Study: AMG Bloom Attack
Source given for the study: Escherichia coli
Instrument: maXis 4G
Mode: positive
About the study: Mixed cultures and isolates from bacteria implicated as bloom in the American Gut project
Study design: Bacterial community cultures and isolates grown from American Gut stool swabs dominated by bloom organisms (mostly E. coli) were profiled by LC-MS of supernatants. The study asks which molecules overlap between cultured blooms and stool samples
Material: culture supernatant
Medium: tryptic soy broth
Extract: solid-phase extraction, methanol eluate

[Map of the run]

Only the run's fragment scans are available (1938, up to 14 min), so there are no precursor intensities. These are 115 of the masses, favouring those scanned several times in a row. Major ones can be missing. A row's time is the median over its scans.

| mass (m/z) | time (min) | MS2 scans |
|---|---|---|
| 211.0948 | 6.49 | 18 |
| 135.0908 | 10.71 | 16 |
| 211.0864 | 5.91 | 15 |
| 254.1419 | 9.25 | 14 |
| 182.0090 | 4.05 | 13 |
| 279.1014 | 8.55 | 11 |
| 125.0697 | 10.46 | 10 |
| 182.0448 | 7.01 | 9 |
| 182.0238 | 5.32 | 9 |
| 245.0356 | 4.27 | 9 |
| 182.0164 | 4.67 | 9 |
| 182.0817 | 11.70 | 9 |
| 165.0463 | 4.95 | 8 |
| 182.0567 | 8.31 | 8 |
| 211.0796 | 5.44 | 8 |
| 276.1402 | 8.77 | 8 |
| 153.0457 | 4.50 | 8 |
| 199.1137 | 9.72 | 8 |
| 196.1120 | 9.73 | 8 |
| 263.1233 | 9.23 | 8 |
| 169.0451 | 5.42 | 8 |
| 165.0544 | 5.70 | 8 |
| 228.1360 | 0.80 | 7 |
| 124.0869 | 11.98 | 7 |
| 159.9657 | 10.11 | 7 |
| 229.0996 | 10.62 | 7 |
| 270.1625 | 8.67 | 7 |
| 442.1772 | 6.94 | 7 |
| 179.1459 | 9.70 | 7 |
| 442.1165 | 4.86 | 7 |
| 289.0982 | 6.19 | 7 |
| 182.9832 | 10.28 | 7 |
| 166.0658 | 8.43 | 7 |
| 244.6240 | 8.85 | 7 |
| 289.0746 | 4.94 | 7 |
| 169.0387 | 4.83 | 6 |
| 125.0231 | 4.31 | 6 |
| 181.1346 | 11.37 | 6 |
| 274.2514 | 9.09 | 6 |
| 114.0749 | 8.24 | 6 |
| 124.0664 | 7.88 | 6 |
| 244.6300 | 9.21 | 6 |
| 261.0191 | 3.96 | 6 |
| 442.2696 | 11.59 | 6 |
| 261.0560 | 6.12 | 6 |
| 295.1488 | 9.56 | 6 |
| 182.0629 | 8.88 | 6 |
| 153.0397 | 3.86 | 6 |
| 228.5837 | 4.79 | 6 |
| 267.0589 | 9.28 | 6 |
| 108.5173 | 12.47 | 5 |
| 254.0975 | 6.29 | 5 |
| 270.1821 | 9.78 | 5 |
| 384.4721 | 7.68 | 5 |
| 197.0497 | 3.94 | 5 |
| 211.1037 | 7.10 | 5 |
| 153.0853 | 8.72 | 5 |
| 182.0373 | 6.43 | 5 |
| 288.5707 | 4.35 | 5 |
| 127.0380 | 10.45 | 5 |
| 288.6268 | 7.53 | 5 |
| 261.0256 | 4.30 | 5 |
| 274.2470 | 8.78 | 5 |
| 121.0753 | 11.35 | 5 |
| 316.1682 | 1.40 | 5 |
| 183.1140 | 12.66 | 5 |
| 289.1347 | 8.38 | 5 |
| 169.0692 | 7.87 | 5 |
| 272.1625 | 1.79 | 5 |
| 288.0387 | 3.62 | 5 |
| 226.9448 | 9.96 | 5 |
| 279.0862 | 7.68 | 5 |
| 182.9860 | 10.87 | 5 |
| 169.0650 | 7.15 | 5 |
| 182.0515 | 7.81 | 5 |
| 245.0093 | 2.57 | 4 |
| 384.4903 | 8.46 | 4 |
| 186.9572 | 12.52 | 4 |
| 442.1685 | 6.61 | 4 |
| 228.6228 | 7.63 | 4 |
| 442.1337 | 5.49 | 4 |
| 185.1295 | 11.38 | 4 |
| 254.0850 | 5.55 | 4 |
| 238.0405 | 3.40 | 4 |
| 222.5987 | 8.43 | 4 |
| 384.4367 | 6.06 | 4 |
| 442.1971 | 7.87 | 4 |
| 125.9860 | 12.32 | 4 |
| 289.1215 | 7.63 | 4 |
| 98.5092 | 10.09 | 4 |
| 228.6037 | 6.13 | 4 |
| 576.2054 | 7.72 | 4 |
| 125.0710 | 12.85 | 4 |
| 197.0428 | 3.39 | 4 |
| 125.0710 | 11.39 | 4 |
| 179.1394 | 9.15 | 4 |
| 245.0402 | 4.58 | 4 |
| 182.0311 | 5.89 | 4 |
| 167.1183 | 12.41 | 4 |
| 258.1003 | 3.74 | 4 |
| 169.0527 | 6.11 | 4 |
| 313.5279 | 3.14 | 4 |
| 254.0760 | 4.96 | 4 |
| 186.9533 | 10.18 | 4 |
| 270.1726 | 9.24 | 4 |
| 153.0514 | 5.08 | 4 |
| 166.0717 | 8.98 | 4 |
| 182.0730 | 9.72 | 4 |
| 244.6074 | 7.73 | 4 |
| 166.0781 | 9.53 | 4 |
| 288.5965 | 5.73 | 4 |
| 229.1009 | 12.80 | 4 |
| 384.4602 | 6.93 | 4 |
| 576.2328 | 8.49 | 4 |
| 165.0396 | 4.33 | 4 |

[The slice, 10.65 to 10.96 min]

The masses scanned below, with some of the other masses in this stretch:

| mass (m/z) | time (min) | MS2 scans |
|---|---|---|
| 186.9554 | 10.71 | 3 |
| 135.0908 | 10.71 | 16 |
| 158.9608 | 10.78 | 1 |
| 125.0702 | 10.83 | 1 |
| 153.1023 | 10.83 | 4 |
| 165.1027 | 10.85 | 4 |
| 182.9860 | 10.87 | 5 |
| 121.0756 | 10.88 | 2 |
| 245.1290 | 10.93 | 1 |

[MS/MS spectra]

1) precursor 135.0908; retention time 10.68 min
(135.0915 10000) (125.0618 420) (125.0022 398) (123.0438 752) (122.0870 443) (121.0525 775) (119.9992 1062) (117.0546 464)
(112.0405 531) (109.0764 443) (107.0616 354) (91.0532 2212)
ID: Small ions: 109.0764 C6H9N2+. Formula: undetermined. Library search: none.

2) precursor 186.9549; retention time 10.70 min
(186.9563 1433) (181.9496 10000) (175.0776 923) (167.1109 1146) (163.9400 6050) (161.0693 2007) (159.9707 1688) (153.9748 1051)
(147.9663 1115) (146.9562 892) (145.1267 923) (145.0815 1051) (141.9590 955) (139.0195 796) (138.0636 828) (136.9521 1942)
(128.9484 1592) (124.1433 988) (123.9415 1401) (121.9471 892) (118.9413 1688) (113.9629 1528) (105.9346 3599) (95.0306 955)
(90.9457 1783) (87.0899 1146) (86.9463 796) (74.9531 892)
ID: Ion formula probably C4H5Cl2O4+. A better scan would help confirm this. Some main peaks are unassigned, so the spectrum may be mixed.

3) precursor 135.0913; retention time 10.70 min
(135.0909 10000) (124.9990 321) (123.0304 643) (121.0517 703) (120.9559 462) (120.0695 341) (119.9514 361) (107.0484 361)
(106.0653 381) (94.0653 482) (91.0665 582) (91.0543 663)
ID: Ion formula probably C8H11N2+. Another ion of the same compound would help confirm this.

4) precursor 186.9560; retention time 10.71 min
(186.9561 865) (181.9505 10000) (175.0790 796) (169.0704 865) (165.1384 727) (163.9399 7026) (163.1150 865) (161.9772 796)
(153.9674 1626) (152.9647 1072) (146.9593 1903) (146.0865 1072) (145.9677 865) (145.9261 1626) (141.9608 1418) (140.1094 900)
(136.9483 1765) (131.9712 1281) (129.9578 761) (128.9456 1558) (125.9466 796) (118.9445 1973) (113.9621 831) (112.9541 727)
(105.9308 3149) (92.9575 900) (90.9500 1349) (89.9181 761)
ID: Ion formula probably C4H5Cl2O4+. A better scan would help confirm this. Some main peaks are unassigned, so the spectrum may be mixed.

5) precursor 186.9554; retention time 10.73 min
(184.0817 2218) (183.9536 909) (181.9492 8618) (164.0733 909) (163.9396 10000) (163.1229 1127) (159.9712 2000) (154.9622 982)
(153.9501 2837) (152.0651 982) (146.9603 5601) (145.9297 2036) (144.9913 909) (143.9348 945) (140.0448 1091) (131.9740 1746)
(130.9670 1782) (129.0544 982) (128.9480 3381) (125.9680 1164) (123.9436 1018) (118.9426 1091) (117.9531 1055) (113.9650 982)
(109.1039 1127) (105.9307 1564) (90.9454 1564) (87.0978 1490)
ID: Ion formula probably C4H5Cl2O4+. A better scan would help confirm this. Some main peaks are unassigned, so the spectrum may be mixed.

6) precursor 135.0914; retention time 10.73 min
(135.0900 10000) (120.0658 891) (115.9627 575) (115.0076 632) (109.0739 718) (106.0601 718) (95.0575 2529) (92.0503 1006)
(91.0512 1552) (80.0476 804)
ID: Ion formula probably C8H11N2+.

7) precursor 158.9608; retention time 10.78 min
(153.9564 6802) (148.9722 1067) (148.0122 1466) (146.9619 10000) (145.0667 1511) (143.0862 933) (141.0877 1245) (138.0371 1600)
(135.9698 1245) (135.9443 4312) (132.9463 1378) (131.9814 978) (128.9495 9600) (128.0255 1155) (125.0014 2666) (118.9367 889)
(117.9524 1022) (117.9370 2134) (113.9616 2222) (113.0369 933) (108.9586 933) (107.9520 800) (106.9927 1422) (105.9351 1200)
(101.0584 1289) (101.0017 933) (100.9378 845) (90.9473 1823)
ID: Likely inorganic or metal-containing ion. A better scan would help confirm this. (p = 0.77)

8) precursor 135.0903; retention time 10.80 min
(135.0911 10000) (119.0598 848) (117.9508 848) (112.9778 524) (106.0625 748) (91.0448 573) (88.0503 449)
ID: Ion formula probably C8H11N2+. A better scan would help confirm this.

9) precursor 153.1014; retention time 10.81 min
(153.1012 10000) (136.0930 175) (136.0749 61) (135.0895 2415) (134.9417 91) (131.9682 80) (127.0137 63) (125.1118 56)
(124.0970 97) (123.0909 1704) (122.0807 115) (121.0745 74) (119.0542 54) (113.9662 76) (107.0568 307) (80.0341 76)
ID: The ion is C8H13N2O+. A better scan would help confirm this.

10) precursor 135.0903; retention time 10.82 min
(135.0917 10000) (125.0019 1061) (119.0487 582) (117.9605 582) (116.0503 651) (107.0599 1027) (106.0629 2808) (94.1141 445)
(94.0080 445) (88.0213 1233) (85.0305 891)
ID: Ion formula probably C8H11N2+. A better scan would help confirm this.

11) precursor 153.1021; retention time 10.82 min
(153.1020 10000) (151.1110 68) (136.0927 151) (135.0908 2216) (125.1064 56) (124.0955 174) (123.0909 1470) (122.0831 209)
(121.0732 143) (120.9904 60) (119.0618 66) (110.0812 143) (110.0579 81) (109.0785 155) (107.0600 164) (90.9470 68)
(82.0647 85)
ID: C8H13N2O+; most likely C8H12N2O as [M+H]+. No structure assigned. (p = 0.96).
Assigned peaks:
107.0600 C6H7N2+ (loss of C2H6O)
123.0909 C7H11N2+ (loss of CH2O)
135.0908 C8H11N2+ (loss of H2O)
153.1020 precursor

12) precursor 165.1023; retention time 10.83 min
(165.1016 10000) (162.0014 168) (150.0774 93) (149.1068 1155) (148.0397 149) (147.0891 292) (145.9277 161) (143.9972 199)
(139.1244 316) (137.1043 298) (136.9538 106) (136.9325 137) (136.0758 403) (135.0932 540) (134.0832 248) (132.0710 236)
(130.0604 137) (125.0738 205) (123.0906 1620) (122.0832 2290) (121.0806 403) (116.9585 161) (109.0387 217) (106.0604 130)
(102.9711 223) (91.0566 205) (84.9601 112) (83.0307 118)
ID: C9H13N2O+; most likely C9H12N2O as [M+H]+. No structure assigned. (p = 0.92).
Chance of each structure for C9H12N2O [M+H]+:
0.08 Cc1cnc(CC2CO2)c(C)n1 (in silico)
0.06 Cc1ncc(CC2CO2)nc1C (in silico)
0.86 not listed
Assigned peaks:
109.0387 C5H5N2O+ (loss of C4H8)
123.0906 C7H11N2+ (loss of C2H2O)
136.0758 C8H10NO+ (loss of CH3N)
165.1016 precursor

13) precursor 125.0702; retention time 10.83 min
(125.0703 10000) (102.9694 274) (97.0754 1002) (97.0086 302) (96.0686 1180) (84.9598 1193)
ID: Ion formula probably C6H9N2O+. The call may need more than this one scan. (p = 0.56).
Chance of each structure for C6H8N2O [M+H]+:
0.13 2,4-diaminophenol, Nc1ccc(O)c(N)c1
0.87 not listed
Assigned peaks:
97.0754 C5H9N2+ (loss of CO)
125.0703 precursor

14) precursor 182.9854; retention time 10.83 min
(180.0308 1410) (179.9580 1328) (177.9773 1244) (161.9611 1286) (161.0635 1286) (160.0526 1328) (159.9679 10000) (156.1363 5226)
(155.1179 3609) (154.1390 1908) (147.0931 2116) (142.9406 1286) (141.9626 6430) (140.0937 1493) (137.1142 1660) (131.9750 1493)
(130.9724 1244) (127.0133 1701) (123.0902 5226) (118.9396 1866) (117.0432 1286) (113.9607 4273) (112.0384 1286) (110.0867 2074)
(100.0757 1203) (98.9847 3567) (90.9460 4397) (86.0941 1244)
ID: Likely inorganic or metal-containing ion. A better scan would help confirm this. (p = 0.78)

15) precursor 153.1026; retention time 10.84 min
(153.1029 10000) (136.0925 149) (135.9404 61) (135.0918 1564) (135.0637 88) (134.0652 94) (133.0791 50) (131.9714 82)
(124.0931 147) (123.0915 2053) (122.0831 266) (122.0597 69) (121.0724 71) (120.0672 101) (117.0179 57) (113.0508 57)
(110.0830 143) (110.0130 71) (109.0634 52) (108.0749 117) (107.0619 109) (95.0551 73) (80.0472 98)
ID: C8H13N2O+; most likely C8H12N2O as [M+H]+. No structure assigned. A better scan would help confirm this. (p = 0.76).
Chance of each structure for C8H12N2O [M+H]+:
0.04 CCc1cnc(CCO)cn1 (in silico)
0.04 CCc1cncc(CCO)n1 (in silico)
0.04 Cc1cnc(CCO)c(C)n1 (in silico)
0.88 not listed
Assigned peaks:
123.0915 C7H11N2+ (loss of CH2O)
135.0918 C8H11N2+ (loss of H2O)
153.1029 precursor

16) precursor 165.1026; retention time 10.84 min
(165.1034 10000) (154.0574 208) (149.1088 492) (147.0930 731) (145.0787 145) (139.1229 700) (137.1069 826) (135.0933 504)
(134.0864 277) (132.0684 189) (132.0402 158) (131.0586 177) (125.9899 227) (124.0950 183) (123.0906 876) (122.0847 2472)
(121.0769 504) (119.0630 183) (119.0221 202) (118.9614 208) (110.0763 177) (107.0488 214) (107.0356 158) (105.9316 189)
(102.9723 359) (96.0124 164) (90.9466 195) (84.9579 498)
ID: C9H13N2O+; most likely C9H12N2O as [M+H]+. No structure assigned. (p = 0.91).
Chance of each structure for C9H12N2O [M+H]+:
0.05 Cc1cnc(CC2CO2)c(C)n1 (in silico)
0.05 Cc1ncc(CC2CO2)nc1C (in silico)
0.90 not listed
Assigned peaks:
107.0488 C7H7O+ (loss of C2H6N2)
121.0769 C7H9N2+ (loss of C2H4O)
131.0586 C8H7N2+
137.1069 C8H13N2+ (loss of CO)
147.0930 C9H11N2+ (loss of H2O)
165.1034 precursor

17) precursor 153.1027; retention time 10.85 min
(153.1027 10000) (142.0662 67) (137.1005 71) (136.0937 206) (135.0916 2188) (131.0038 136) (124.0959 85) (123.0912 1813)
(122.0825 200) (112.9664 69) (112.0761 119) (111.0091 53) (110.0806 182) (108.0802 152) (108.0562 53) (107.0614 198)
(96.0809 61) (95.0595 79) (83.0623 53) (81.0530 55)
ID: C8H13N2O+; most likely C8H12N2O as [M+H]+. No structure assigned. (p = 0.96).
Assigned peaks:
107.0614 C6H7N2+ (loss of C2H6O)
108.0802 C7H10N+ (loss of CH3NO)
112.0761 C6H10NO+ (loss of C2H3N)
123.0912 C7H11N2+ (loss of CH2O)
135.0916 C8H11N2+ (loss of H2O)
153.1027 precursor

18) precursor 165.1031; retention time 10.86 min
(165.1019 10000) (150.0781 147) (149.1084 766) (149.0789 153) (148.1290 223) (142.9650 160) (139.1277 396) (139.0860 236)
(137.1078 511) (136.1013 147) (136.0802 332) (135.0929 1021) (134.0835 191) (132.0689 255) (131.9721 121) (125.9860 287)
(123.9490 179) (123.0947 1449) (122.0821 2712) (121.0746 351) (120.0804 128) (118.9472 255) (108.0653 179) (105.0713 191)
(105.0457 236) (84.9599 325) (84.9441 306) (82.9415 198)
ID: Ion formula probably C9H13N2O+. (p = 0.60).
Assigned peaks:
105.0457 C6H5N2+ (loss of C3H8O)
105.0713 C8H9+ (loss of CH4N2O)
120.0804 C8H10N+ (loss of CH3NO)
121.0746 C7H9N2+ (loss of C2H4O)
135.0929 C8H11N2+ (loss of CH2O)
137.1078 C8H13N2+ (loss of CO)
139.0860 C7H11N2O+ (loss of C2H2)
165.1019 precursor

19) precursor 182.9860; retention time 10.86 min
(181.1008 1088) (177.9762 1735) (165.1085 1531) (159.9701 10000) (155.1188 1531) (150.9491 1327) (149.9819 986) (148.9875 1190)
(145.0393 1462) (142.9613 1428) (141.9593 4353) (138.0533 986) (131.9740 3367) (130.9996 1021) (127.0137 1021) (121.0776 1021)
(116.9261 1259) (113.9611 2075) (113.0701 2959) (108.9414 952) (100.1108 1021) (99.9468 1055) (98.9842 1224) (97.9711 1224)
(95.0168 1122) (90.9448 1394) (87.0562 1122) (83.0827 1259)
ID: Likely inorganic or metal-containing ion. A better scan would help confirm this. (p = 0.78)

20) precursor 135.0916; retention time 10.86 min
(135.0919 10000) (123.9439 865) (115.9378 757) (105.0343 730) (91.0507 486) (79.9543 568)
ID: The ion is C8H11N2+. A better scan would help confirm this.

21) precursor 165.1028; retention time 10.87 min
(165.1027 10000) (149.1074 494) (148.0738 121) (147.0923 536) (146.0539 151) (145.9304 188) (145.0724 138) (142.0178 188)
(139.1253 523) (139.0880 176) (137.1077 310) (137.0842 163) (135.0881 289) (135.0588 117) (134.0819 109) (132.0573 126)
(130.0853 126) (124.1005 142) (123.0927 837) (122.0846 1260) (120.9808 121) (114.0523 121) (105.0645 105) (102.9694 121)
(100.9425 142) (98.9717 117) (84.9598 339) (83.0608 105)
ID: C9H13N2O+; most likely C9H12N2O as [M+H]+. No structure assigned. (p = 0.81).
Chance of each structure for C9H12N2O [M+H]+:
0.05 Cc1cnc(CC2CO2)c(C)n1 (in silico)
0.04 Cc1ncc(CC2CO2)nc1C (in silico)
0.03 CCc1nc(C)cnc1C1CO1 (in silico)
0.88 not listed
Assigned peaks:
83.0608 C4H7N2+ (loss of C5H6O)
123.0927 C7H11N2+ (loss of C2H2O)
137.1077 C8H13N2+ (loss of CO)
147.0923 C9H11N2+ (loss of H2O)
148.0738 C9H10NO+ (loss of NH3)
165.1027 precursor

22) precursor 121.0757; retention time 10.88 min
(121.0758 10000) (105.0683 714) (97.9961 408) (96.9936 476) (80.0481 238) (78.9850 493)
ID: Ion formula probably C7H9N2+. Another ion of the same compound would help confirm this.

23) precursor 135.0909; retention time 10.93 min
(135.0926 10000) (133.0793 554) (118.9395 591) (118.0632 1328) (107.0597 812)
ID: C8H11N2+; most likely C8H10N2 as [M+H]+. No structure assigned. (p = 0.91).
Chance of each structure for C8H10N2 [M+H]+:
0.09 2-prop-2-enyl-1H-1,3-diazepine, C=CCC1=NC=CC=CN1
0.07 3-ethenylbenzene-1,2-diamine, C=Cc1cccc(N)c1N
0.07 1,2,5,8-tetrahydro-1,6-naphthyridine, C1=CC2=C(CC=NC2)NC1
0.77 not listed
Assigned peaks:
107.0597 C6H7N2+ (loss of C2H4)
118.0632 C8H8N+ (loss of NH3)
135.0926 precursor

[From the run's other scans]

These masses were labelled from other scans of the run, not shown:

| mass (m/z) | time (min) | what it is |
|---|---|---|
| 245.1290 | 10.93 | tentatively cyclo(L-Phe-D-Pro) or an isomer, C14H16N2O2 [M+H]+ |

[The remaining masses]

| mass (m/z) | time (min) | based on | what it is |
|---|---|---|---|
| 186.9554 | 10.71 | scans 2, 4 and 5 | tentatively C4H5Cl2O4+ (the spectrum may be mixed) |
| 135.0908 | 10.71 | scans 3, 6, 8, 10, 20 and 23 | probably C8H10N2 [M+H]+ |
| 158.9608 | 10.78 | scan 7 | probably an inorganic or metal-containing ion |
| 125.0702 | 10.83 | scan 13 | tentatively C6H9N2O+ |
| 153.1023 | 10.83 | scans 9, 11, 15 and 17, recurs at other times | probably C8H12N2O [M+H]+ (perhaps background, or a peak's tail) |
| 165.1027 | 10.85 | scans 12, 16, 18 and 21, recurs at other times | probably C9H12N2O [M+H]+ (perhaps background, or a peak's tail) |
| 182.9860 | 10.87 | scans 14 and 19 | probably an inorganic or metal-containing ion |
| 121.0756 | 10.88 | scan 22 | tentatively C7H9N2+ |